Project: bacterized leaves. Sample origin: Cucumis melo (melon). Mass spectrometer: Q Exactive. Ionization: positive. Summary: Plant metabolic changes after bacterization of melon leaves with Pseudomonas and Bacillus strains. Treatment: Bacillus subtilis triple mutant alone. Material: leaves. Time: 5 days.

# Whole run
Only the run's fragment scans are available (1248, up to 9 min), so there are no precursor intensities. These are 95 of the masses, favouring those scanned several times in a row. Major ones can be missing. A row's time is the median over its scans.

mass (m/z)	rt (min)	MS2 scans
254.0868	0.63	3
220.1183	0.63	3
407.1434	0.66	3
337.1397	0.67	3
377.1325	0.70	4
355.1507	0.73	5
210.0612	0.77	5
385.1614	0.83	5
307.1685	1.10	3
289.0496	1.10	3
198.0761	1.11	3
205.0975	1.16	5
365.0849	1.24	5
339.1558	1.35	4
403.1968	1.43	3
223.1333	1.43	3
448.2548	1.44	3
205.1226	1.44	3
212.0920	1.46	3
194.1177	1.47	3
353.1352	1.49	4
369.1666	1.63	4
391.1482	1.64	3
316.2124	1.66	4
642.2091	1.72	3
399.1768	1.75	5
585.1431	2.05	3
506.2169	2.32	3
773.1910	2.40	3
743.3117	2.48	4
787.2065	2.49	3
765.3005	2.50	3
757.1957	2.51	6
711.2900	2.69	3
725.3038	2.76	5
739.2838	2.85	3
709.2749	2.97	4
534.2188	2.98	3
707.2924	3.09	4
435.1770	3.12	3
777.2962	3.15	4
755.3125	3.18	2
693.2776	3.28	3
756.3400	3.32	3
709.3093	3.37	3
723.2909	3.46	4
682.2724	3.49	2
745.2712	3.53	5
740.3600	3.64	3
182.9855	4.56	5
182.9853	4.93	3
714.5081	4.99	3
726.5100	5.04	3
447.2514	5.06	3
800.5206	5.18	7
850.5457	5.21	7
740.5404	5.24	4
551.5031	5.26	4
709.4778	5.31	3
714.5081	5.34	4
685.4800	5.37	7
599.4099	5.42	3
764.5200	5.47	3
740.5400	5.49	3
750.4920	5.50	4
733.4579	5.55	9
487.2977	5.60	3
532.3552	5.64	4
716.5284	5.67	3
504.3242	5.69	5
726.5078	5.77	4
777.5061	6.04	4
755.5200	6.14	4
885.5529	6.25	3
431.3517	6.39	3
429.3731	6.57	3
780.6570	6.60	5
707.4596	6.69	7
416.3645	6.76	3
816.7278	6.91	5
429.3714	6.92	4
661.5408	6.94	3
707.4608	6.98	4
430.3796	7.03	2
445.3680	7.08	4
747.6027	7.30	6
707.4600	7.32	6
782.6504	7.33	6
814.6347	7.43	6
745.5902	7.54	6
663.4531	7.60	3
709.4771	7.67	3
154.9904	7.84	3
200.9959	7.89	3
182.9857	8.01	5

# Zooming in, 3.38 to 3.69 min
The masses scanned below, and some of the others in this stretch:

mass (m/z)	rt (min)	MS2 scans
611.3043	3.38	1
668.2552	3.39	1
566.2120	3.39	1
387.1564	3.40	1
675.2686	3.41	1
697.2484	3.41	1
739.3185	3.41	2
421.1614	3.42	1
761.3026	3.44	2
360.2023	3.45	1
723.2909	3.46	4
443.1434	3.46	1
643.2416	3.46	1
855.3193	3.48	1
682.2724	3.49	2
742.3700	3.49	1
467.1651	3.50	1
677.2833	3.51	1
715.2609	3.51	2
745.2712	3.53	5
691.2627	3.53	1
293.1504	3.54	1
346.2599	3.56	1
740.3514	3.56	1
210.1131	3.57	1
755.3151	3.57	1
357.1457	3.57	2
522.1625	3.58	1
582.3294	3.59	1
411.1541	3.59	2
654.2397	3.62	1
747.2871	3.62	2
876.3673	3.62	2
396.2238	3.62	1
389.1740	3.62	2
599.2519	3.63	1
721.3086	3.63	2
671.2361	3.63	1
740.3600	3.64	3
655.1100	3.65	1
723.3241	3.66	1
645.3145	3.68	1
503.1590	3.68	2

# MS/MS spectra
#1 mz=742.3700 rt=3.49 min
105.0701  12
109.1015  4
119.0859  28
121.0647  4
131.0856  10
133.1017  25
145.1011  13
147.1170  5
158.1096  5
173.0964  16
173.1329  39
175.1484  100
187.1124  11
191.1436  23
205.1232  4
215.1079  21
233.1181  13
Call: By mass alone: 173.1329 C13H17+, 145.1011 C11H13+, 133.1017 C10H13+, 119.0859 C9H11+, 105.0701 C8H9+.

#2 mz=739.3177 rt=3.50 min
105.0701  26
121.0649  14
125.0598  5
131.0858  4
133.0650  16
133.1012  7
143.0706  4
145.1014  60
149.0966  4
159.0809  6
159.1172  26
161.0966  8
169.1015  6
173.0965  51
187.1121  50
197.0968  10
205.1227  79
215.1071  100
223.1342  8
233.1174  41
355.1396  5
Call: Ion formula probably C36H51O16+. This ion alone may not settle the call. Confidence 0.88.

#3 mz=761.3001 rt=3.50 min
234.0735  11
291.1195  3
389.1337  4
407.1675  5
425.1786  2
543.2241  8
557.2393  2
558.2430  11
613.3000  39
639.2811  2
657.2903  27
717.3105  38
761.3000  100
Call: Losses from the precursor: CO2 to 717.3105. C36H50NaO16+; most likely C36H50O16 as [M+Na]+. No structure assigned. Confidence 0.87.

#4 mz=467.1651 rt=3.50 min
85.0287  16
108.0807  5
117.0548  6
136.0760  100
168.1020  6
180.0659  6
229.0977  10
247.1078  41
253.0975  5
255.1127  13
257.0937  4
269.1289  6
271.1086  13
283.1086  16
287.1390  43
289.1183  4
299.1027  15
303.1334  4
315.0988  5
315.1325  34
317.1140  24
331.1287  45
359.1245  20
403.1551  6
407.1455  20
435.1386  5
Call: By mass alone: 136.0760 C8H10NO+, 117.0548 C5H9O3+, 85.0287 C4H5O2+. Possible markers: 136.0760 (tyrosine immonium). Ranked ion formulas (unconfirmed): C21H27N2O10+ 0.08.

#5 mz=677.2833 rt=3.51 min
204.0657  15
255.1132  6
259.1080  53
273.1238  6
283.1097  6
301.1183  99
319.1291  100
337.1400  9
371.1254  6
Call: Ion formula probably C35H41N4O10+. This scan alone may not settle the call. Confidence 0.83.

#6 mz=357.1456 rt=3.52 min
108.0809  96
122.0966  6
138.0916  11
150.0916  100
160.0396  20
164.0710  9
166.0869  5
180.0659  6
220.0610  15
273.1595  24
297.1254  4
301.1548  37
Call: Ion formula probably C19H21N2O5+. Confidence 0.51.

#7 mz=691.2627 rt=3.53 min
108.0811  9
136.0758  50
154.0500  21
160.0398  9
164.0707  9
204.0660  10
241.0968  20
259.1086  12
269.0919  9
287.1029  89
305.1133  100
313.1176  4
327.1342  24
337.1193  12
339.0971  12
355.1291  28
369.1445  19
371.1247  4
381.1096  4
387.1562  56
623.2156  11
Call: Ion formula probably C35H39N4O11+. Confidence 0.68.

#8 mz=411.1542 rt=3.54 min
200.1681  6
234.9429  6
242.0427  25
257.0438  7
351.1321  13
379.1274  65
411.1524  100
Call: Likely metal adduct ion. Confidence 0.59.

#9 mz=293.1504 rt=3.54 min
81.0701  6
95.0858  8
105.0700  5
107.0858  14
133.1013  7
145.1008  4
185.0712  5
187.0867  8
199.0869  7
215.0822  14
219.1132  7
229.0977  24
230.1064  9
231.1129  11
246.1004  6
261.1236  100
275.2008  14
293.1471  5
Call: Losses from the precursor: CH4O to 261.1236. Ion formula probably C15H21N2O4+. This ion alone may not settle the call. Confidence 0.80.

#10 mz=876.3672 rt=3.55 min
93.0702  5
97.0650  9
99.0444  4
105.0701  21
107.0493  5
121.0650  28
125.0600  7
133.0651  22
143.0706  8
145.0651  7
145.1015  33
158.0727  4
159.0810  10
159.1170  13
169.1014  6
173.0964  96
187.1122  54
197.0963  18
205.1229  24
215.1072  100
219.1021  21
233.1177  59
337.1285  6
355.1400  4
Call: By mass alone: 159.1170 C12H15+, 145.1015 C11H13+, 121.0650 C8H9O+, 105.0701 C8H9+, 97.0650 C6H9O+.

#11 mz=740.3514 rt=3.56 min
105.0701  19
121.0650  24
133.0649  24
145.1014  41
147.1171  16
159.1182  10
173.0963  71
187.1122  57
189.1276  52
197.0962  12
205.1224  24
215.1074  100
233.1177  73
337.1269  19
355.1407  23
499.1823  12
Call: Ion formula probably C36H54NO15+. Confidence 0.64.

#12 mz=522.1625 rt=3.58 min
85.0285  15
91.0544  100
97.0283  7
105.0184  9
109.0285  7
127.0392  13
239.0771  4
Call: By mass alone: 127.0392 C6H7O3+, 105.0184 C3H5O4+, 97.0283 C5H5O2+, 91.0544 C7H7+, 85.0285 C4H5O2+. Possible markers: 91.0544 (benzyl or tropylium). Ranked ion formulas (unconfirmed): C24H28NO12+ 0.60. If right, neutral C24H24O12, [M+NH4]+.

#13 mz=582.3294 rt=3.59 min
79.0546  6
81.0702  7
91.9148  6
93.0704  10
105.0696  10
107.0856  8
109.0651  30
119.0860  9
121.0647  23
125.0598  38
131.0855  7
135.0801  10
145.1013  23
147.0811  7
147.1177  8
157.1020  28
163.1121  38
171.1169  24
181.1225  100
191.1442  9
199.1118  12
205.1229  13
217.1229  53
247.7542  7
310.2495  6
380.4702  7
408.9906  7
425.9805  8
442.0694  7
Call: By mass alone: 171.1169 C13H15+, 163.1121 C11H15O+, 157.1020 C12H13+, 125.0598 C7H9O2+, 109.0651 C7H9O+. Ranked ion formulas (unconfirmed): C30H48NO10+ 0.33.

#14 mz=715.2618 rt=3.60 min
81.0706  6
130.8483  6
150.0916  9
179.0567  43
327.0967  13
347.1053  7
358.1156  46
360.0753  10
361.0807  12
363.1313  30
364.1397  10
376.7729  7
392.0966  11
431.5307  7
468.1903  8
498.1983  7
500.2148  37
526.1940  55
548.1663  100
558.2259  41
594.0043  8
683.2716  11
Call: By mass alone: 150.0916 C9H12NO+, 81.0706 C6H9+.

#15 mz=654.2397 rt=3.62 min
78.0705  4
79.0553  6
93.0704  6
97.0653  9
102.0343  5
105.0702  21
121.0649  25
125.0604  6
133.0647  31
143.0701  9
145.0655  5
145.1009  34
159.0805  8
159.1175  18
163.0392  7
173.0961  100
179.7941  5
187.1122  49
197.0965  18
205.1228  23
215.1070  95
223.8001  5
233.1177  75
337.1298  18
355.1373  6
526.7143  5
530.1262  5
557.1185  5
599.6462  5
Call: By mass alone: 159.1175 C12H15+, 145.1009 C11H13+, 121.0649 C8H9O+, 105.0702 C8H9+, 97.0653 C6H9O+. Ranked ion formulas (unconfirmed): C30H40NO15+ 0.82. If right, neutral C30H36O15, [M+NH4]+.

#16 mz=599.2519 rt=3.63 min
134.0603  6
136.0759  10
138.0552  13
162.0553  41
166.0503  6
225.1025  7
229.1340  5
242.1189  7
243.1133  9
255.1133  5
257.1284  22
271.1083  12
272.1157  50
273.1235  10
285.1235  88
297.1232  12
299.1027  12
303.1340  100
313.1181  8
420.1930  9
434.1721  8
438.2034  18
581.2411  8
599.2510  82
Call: C33H35N4O7+; most likely C33H34N4O7 as [M+H]+. No structure assigned. Confidence 0.86.
Ranked candidates for C33H34N4O7 [M+H]+:
  C=CC1=C(C)C(=Cc2[nH]c(C=C3N=C(C=C4NC(=O)C(C)=C4C4CO4)C(C)=C3CCC(=O)O)c(CCC(=O)O)c2C)NC1=O (in silico) (0.06)
  C=CC1=C(C)C(=Cc2[nH]c(C(=O)c3[nH]c(C=C4NC(=O)C(C)=C4CCC(=O)O)c(CCC(=O)O)c3C)c(C)c2C=C)NC1=O (0.03)
  C=CC1=C(C)C(=Cc2[nH]c(C(=O)c3[nH]c(C=C4NC(=O)C(C)=C4C=C)c(C)c3CCC(=O)O)c(CCC(=O)O)c2C)NC1=O (0.03)
  other (0.88)

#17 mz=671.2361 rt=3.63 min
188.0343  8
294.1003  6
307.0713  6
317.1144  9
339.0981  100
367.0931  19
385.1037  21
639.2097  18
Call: Losses from the precursor: CH4O to 639.2097. Ion formula probably C35H35N4O10+. Confidence 0.70.

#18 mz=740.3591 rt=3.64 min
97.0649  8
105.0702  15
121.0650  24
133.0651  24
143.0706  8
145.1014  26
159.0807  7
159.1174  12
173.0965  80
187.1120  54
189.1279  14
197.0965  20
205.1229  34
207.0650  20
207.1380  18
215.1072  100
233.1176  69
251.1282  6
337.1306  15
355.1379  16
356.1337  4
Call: By mass alone: 159.1174 C12H15+, 145.1014 C11H13+, 143.0706 C7H11O3+, 121.0650 C8H9O+, 105.0702 C8H9+. Ranked ion formulas (unconfirmed): C47H50NO7+ 0.28.

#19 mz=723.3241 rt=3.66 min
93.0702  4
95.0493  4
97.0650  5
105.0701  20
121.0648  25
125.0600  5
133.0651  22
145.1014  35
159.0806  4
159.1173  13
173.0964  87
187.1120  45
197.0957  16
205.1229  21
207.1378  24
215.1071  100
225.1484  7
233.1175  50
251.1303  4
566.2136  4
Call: By mass alone: 159.1173 C12H15+, 145.1014 C11H13+, 121.0648 C8H9O+, 105.0701 C8H9+. Ranked ion formulas (unconfirmed): C36H51O15+ 0.71. If right, neutral C36H50O15, [M+H]+.

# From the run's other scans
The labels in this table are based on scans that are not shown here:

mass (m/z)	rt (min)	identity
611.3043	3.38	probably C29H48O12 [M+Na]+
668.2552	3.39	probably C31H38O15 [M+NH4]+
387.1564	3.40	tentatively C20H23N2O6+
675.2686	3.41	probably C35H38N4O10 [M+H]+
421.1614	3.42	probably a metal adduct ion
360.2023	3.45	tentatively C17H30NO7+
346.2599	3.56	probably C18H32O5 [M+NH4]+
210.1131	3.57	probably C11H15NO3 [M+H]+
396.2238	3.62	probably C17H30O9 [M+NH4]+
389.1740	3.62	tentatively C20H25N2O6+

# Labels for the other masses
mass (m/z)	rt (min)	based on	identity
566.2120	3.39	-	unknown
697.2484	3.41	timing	probably [M+Na]+ of the molecule that gives 675.2686 (C35H38N4O10)
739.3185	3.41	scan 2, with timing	probably [M+H]+ of the molecule that gives 761.3026 (C36H50O16)
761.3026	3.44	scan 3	probably C36H50O16 [M+Na]+
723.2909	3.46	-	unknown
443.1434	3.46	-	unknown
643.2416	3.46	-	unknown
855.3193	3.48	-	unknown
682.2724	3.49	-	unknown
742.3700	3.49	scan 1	unknown
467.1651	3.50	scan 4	unknown
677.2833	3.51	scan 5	tentatively C35H41N4O10+
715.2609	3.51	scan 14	unknown
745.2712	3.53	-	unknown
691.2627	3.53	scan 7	tentatively C35H39N4O11+
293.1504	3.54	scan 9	tentatively C15H21N2O4+
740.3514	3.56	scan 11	tentatively C36H54NO15+
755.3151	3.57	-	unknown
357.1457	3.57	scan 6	tentatively C19H21N2O5+
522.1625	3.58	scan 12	unknown
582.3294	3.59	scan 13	unknown
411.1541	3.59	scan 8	probably a metal adduct ion
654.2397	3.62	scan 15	unknown
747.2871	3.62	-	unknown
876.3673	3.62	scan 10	unknown
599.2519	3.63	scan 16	probably C33H34N4O7 [M+H]+
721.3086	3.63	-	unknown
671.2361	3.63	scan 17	tentatively C35H35N4O10+
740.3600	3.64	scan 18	unknown
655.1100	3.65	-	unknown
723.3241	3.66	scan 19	unknown
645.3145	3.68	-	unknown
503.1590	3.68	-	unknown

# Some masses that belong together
- At 3.41 min, 2 masses probably come from one molecule, C35H38N4O10: 675.2686 [M+H]+ and 697.2484 [M+Na]+.
- At 3.44 min, 2 masses probably come from one molecule, C36H50O16: 761.3026 [M+Na]+ and 739.3185 [M+H]+.